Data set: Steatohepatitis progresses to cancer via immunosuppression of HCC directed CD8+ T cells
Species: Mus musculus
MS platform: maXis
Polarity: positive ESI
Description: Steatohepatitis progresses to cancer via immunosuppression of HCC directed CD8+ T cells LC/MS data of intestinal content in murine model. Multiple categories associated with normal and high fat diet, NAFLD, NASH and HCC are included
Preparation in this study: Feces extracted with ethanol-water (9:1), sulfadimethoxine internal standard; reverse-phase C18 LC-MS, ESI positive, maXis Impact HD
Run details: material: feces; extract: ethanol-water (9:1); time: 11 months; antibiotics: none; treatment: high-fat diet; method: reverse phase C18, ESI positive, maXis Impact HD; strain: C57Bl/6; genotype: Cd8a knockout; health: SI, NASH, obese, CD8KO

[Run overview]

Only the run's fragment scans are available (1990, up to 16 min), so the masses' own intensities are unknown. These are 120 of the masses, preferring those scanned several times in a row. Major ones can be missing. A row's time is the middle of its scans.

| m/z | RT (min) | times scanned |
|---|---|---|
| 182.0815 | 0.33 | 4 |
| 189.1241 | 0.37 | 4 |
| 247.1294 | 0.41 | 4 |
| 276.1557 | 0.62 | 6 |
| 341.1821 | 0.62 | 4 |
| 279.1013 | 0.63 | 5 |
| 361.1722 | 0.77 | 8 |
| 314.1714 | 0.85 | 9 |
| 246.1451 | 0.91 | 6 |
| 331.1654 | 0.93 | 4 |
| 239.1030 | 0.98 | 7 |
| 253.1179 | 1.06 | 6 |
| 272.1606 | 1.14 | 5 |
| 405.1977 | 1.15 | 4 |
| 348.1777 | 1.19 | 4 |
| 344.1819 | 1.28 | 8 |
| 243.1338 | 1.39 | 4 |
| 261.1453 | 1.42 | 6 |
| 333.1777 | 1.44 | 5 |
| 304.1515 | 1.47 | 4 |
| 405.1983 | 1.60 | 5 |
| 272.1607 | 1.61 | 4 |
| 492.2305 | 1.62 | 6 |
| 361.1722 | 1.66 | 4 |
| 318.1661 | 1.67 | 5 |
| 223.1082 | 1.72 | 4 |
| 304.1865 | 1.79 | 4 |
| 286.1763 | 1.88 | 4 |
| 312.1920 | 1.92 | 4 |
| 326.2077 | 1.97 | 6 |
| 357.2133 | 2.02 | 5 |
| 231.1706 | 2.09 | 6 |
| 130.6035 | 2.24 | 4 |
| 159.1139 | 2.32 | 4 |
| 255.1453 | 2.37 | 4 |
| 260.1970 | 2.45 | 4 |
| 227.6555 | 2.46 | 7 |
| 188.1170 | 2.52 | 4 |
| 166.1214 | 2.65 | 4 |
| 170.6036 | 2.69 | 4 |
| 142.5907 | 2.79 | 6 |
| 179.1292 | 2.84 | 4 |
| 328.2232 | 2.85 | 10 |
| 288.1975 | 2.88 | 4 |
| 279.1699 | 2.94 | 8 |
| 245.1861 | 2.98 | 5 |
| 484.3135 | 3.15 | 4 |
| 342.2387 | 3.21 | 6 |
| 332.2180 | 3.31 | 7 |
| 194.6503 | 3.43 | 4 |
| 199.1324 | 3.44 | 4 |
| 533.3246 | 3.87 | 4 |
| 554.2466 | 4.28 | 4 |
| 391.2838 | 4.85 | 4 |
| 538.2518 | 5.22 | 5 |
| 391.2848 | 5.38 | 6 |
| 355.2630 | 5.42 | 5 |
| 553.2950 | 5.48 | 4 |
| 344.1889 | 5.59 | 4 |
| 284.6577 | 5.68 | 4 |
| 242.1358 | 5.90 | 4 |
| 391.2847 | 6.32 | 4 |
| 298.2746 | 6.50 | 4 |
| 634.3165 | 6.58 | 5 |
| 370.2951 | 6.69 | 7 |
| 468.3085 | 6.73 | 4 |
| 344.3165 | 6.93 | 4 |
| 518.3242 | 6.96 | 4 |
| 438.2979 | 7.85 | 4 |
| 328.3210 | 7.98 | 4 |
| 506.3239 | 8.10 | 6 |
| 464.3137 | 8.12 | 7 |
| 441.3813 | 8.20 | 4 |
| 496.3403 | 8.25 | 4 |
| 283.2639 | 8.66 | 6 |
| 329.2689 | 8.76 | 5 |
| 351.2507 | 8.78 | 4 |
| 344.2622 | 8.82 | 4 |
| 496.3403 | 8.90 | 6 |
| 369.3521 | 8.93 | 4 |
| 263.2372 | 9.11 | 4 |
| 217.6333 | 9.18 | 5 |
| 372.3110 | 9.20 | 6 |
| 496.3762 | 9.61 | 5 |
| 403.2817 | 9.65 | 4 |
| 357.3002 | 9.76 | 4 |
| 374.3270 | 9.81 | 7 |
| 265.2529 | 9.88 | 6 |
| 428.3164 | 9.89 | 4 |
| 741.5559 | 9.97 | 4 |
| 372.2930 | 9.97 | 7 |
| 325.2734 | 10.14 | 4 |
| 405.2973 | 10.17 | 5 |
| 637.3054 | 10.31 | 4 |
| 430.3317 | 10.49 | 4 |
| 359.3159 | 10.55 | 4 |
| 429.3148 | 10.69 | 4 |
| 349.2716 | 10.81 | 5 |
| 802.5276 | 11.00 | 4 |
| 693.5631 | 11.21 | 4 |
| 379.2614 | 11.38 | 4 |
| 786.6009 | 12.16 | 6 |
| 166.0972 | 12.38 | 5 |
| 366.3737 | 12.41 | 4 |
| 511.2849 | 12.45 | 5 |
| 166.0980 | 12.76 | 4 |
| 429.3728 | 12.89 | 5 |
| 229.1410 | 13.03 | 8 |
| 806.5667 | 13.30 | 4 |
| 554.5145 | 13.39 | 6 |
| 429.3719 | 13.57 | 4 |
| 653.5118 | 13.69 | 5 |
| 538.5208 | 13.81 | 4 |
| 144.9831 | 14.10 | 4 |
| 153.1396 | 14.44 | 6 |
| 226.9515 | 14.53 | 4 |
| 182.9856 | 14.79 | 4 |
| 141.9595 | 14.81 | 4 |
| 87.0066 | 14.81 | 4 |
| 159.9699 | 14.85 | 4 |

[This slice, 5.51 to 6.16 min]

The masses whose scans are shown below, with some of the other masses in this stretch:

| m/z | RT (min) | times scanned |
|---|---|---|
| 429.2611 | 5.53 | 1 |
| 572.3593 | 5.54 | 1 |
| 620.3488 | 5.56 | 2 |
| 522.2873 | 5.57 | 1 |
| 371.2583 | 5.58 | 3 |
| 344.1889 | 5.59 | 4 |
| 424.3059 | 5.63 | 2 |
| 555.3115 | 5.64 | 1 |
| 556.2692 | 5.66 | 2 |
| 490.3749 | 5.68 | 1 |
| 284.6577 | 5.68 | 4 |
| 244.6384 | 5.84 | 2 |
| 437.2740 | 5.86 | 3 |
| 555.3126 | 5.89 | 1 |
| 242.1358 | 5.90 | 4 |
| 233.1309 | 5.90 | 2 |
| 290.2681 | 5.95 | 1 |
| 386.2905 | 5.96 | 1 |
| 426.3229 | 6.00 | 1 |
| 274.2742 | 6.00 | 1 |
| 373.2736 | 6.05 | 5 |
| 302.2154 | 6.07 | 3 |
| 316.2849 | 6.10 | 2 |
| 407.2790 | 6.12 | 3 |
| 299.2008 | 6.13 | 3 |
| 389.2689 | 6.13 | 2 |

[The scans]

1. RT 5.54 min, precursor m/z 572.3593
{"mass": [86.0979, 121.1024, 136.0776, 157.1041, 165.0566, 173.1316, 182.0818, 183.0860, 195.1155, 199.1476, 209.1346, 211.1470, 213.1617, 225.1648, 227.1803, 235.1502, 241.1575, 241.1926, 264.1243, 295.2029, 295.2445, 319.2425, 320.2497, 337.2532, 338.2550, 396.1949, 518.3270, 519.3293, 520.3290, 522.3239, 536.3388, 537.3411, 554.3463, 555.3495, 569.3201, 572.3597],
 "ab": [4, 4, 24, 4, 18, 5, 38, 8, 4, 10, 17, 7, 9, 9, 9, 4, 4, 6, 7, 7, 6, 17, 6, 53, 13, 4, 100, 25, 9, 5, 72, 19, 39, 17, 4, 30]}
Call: Level 3: C33H49NO7 | [M+H]+ | Tyr-CA or isomer | CC(CCC(=O)NC(Cc1ccc(O)cc1)C(=O)O)C1CCC2C3C(O)CC4CC(O)CCC4(C)C3CC(O)C12C.
Fragment ions: 182.0818: C9H12NO3+ | 225.1648: C17H21+ | 227.1803: C17H23+ | 264.1243: C14H18NO4+ | 295.2445: C22H31+ | 319.2425: C24H31+ | 337.2532: C24H33O+ | 518.3270: C33H44NO4+ (loss of 3 H2O) | 536.3388: C33H46NO5+ (loss of 2 H2O) | 572.3597: C33H50NO7+ precursor

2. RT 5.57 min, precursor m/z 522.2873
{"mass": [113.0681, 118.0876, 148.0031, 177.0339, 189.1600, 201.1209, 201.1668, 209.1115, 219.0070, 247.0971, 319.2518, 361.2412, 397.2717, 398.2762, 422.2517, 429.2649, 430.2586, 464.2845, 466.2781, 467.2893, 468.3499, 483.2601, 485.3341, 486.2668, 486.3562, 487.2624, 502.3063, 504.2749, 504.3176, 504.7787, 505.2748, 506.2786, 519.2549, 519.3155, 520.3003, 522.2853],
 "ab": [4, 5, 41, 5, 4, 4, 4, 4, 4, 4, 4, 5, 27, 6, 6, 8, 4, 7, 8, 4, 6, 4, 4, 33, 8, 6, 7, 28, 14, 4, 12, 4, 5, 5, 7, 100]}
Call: Ion formula C26H45NNaO6S+; adduct and structure open. Confidence 1.00. Class: Steroids and steroid derivatives.
Candidates for C26H45NO6S [M+Na]+, with the chance of each: Taurodeoxycholic acid, CC(CCC(=O)NCCS(=O)(=O)O)C1CCC2C3CCC4CC(O)CCC4(C)C3CC(O)C12C 0.16 | not listed 0.84
Fragment ions: 118.0876: C5H12NO2+ | 201.1668: C12H25S+ | 319.2518: C20H33NO2+• | 361.2412: C19H37O4S+ | 397.2717: C24H38NaO3+ | 430.2586: C23H37NNaO5+ (loss of C3H8OS) | 466.2781: C26H42O5S+• | 504.2749: C26H43NNaO5S+ (loss of H2O) | 522.2853: C26H45NNaO6S+ precursor

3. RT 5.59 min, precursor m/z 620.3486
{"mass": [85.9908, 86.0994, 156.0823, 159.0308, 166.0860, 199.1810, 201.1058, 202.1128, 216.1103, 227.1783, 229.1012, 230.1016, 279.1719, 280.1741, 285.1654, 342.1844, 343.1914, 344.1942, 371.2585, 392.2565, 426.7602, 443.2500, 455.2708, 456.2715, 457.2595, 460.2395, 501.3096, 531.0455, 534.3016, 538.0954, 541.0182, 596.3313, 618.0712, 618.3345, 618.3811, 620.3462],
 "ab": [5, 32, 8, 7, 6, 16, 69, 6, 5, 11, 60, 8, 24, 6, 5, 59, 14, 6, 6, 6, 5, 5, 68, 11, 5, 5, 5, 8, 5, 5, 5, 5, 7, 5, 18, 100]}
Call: Best ion formula, uncertain: C31H50N5O6S+. Confidence 0.55.
Fragment ions: 156.0823: C11H10N+ | 166.0860: C9H12NO2+ | 199.1810: C11H23N2O+ | 201.1058: C9H17N2OS+ | 202.1128: C7H16N5S+ | 216.1103: C7H14N5O3+ | 279.1719: C15H23N2O3+ | 371.2585: C24H35O3+ | 392.2565: C21H34N3O4+ | 460.2395: C23H34N5O3S+ | 534.3016: C28H44N3O5S+ (loss of C3H6N2O) | 620.3462: C31H50N5O6S+ precursor

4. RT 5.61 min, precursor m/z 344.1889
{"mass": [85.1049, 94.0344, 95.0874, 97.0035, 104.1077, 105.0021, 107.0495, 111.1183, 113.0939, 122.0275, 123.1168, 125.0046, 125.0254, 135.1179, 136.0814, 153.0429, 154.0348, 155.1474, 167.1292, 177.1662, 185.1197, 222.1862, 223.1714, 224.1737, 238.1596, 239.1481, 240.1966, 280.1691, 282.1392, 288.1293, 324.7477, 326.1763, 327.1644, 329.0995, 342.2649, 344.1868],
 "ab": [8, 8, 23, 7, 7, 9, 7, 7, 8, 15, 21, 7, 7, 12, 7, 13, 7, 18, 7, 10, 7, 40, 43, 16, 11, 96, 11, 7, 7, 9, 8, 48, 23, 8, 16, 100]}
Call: Mass differences fit NH3 to 327.1644. Low-mass fragments fit 167.1292 C8H15N4+, 135.1179 C10H15+, 123.1168 C9H15+, 104.1077 C5H14NO+.

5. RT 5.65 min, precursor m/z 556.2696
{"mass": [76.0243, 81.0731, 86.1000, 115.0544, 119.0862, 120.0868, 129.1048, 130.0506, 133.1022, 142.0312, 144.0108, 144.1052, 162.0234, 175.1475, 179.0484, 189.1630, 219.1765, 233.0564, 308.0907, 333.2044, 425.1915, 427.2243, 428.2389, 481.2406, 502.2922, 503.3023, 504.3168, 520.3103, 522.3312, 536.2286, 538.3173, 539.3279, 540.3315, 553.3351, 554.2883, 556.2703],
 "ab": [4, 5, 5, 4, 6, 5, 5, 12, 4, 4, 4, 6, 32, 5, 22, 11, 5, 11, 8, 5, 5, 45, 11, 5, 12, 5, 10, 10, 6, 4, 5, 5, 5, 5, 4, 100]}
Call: Best ion formula, uncertain: C26H42N3O8S+. Confidence 0.53. Class: Carboxylic acids and derivatives.
Fragment ions: 115.0544: C9H7+ | 119.0862: C9H11+ | 130.0506: C5H8NO3+ | 133.1022: C10H13+ | 162.0234: C5H8NO3S+ | 233.0564: C11H9N2O4+ | 333.2044: C15H29N2O6+ | 427.2243: C24H31N2O5+ | 481.2406: C24H37N2O6S+ (loss of C2H5NO2) | 556.2703: C26H42N3O8S+ precursor

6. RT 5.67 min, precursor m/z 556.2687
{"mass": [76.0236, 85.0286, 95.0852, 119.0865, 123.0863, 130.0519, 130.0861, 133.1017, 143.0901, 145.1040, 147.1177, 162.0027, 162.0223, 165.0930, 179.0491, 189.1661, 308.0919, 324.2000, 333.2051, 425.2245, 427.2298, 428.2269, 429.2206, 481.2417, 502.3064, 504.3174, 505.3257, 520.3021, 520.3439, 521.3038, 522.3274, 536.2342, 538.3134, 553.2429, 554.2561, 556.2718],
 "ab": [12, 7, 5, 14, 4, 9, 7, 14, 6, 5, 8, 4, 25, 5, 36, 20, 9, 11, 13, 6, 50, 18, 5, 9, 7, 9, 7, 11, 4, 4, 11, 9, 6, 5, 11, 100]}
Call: Best ion formula, uncertain: C26H42N3O8S+. Confidence 0.53.
Fragment ions: 85.0286: C4H5O2+ | 95.0852: C7H11+ | 119.0865: C9H11+ | 130.0861: C6H12NO2+ | 133.1017: C10H13+ | 143.0901: C8H15S+ | 147.1177: C11H15+ | 162.0223: C5H8NO3S+ | 308.0919: C10H18N3O6S+ | 324.2000: C18H30NO2S+ | 333.2051: C15H29N2O6+ | 425.2245: C22H35NO5S+• | 428.2269: C25H34NO3S+ | 429.2206: C24H33N2O3S+ | 481.2417: C23H35N3O8+• | 556.2718: C26H42N3O8S+ precursor

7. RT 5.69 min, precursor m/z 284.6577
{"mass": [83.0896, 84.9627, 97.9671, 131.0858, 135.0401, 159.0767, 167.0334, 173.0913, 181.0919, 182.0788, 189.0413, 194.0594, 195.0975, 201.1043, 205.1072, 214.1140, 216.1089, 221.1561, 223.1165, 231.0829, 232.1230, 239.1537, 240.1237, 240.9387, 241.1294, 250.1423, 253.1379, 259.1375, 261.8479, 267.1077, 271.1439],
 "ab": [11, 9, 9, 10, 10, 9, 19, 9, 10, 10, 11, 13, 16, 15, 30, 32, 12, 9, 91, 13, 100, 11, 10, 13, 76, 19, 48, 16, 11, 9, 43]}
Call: Unassigned.

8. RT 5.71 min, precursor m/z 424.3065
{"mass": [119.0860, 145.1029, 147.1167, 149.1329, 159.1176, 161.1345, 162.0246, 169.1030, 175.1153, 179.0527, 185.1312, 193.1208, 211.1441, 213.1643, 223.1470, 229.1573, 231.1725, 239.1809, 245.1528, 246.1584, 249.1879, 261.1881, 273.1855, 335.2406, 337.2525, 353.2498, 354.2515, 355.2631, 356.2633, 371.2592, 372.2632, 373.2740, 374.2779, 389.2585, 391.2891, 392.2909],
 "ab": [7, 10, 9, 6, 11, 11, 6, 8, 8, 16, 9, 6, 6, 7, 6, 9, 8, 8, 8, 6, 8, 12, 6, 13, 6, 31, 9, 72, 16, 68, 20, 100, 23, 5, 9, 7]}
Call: Ion formula C24H42NO5+; adduct and structure open. A better scan would help confirm this.

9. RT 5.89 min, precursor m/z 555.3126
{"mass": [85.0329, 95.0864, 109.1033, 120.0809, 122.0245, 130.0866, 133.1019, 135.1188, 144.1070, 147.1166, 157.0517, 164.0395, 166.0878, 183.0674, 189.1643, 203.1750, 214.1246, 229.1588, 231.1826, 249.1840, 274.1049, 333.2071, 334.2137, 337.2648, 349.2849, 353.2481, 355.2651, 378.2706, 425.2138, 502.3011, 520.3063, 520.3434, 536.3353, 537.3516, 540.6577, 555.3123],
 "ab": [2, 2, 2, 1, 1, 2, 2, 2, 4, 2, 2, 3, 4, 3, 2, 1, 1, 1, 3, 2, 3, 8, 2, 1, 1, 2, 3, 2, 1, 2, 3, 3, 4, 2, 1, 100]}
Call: Low-mass fragments fit 147.1166 C11H15+, 133.1019 C10H13+, 120.0809 C8H10N+, 95.0864 C7H11+. Commonly read as 120.0809 (phenylalanine immonium), though other structures fit.

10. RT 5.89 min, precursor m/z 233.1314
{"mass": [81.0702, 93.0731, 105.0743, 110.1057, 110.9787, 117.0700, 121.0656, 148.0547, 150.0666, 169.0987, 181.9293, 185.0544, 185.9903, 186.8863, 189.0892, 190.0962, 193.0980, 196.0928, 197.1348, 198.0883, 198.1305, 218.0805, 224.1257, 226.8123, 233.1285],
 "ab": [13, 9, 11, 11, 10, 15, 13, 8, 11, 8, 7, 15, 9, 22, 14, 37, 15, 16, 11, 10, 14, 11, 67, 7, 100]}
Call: Low-mass fragments fit 117.0700 C9H9+, 81.0702 C6H9+.

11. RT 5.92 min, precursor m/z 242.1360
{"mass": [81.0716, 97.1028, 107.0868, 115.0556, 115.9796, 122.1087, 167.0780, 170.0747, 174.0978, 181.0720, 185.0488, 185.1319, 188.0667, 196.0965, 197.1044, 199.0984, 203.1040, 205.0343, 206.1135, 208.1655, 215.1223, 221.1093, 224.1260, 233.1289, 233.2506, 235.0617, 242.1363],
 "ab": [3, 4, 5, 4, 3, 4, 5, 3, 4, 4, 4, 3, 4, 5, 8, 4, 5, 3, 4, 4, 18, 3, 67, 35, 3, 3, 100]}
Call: Mass differences fit H2O to 224.1260.

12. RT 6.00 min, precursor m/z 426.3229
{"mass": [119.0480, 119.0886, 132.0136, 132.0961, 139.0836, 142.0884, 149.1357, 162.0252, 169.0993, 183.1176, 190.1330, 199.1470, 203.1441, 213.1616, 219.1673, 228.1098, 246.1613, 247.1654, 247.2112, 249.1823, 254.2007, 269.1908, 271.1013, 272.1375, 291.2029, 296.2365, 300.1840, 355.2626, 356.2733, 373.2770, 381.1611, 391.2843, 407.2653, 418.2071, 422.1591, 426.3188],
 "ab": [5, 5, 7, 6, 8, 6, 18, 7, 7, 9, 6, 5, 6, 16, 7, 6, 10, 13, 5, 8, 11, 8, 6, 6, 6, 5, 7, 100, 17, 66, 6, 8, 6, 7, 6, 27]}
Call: Likely cholic acid, CC(CCC(=O)O)C1CCC2C3C(O)CC4CC(O)CCC4(C)C3CC(O)C12C or a close isomer (C24H40O5, [M+NH4]+). Confidence 0.83.
Candidates for C24H40O5 [M+NH4]+, with the chance of each: cholic acid, CC(CCC(=O)O)C1CCC2C3C(O)CC4CC(O)CCC4(C)C3CC(O)C12C 0.36 | 1,3,12-Trihydroxycholan-24-oic acid, CC(CCC(=O)O)C1CCC2C3CCC4CC(O)CC(O)C4(C)C3CC(O)C12C 0.04 | not listed 0.60
Fragment ions: 183.1176: C14H15+ | 203.1441: C14H19O+ | 355.2626: C24H35O2+ | 356.2733: C24H36O2+• | 373.2770: C24H37O3+ (loss of 2 H2O + NH3) | 391.2843: C24H39O4+ (loss of H2O + NH3) | 426.3188: C24H44NO5+ precursor

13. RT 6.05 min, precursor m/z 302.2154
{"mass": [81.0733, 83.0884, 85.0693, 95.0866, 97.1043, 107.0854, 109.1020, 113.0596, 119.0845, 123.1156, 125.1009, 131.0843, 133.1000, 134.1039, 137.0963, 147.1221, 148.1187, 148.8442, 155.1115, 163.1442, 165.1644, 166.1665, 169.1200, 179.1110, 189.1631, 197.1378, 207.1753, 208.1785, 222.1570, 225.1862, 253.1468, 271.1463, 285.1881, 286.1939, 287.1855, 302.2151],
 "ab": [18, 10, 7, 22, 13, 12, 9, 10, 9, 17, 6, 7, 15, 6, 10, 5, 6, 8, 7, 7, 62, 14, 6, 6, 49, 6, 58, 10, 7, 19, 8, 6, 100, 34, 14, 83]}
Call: Ion formula C16H32NO2S+; adduct and structure open. Confidence 0.97.
Fragment ions: 95.0866: C7H11+ | 107.0854: C8H11+ | 109.1020: C8H13+ | 113.0596: C6H9O2+ | 137.0963: C9H13O+ | 165.1644: C12H21+ | 179.1110: C8H19O2S+ | 207.1753: C14H23O+ | 225.1862: C14H25O2+ (loss of C2H7NS) | 285.1881: C16H29O2S+ (loss of NH3) | 302.2151: C16H32NO2S+ precursor

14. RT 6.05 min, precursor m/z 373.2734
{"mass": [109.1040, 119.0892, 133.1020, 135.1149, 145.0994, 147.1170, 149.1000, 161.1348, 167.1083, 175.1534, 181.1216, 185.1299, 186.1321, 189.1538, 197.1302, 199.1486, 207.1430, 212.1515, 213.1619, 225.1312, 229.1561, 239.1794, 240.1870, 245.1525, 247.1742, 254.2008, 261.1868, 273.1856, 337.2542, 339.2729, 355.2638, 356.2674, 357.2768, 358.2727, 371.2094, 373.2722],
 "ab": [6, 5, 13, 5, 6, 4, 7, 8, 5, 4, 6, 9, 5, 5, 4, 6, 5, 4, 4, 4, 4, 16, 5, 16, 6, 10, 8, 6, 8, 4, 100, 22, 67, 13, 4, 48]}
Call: Ion formula C24H37O3+; adduct and structure open.

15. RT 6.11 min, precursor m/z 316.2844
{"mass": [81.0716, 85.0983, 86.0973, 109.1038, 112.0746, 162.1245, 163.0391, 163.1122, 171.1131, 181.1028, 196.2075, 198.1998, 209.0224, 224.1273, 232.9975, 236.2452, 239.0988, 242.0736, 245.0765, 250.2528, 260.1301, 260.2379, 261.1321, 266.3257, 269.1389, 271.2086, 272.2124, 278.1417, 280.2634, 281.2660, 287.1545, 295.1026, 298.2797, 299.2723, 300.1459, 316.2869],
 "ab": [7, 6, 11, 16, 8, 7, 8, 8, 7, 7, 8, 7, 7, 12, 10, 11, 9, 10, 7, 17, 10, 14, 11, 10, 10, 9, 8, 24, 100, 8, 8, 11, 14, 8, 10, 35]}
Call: Ion formula C18H38NO3+; adduct and structure open. Confidence 0.99.
Fragment ions: 86.0973: C5H12N+ | 163.1122: C11H15O+ | 196.2075: C13H26N+ | 250.2528: C17H32N+ | 280.2634: C18H34NO+ (loss of 2 H2O) | 316.2869: C18H38NO3+ precursor

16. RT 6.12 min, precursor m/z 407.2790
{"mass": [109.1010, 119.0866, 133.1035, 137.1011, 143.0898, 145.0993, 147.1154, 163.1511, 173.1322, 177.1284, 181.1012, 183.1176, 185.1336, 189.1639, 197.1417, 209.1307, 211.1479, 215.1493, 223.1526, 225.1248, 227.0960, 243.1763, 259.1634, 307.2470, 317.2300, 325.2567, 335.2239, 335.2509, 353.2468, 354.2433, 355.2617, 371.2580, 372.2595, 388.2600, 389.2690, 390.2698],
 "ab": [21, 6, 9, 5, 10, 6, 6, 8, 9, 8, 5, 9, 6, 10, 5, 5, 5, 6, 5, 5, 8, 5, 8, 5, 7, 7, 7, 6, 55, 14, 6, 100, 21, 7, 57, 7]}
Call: Ion formula C24H39O5+; adduct and structure open. Confidence 1.00.
Fragment ions: 109.1010: C8H13+ | 119.0866: C9H11+ | 173.1322: C13H17+ | 177.1284: C12H17O+ | 181.1012: C14H13+ | 183.1176: C14H15+ | 185.1336: C14H17+ | 189.1639: C14H21+ | 211.1479: C16H19+ | 243.1763: C17H23O+ | 335.2239: C20H31O4+ (loss of C4H8O) | 354.2433: C20H34O5+• | 371.2580: C24H35O3+ (loss of 2 H2O) | 389.2690: C24H37O4+ (loss of H2O)

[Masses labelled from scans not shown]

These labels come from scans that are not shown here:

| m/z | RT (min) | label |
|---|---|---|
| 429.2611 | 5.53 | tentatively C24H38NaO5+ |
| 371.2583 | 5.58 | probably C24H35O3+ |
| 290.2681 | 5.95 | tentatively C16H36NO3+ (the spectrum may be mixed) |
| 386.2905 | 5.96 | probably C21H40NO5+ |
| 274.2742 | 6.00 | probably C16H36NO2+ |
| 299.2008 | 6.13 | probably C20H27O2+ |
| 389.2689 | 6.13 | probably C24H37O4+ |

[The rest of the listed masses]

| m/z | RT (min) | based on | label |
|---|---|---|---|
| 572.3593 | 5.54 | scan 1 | tentatively Tyr-CA or an isomer, C33H49NO7 [M+H]+ |
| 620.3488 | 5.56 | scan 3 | tentatively C31H50N5O6S+ |
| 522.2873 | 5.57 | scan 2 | C26H45NNaO6S+ |
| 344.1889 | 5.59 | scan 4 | unknown |
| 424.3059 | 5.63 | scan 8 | probably C24H42NO5+ |
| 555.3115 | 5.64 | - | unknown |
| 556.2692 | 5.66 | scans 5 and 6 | tentatively C26H42N3O8S+ |
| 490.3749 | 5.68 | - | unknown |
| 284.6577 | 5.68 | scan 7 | unknown |
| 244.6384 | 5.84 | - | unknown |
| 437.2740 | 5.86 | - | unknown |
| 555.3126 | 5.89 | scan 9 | unknown |
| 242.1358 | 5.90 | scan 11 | unknown |
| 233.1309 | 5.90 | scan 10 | unknown |
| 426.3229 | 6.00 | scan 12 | likely cholic acid or an isomer, C24H40O5 [M+NH4]+ |
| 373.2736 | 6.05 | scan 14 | probably C24H37O3+ |
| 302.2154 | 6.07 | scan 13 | C16H32NO2S+ |
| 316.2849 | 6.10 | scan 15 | C18H38NO3+ |
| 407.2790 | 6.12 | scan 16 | C24H39O5+ |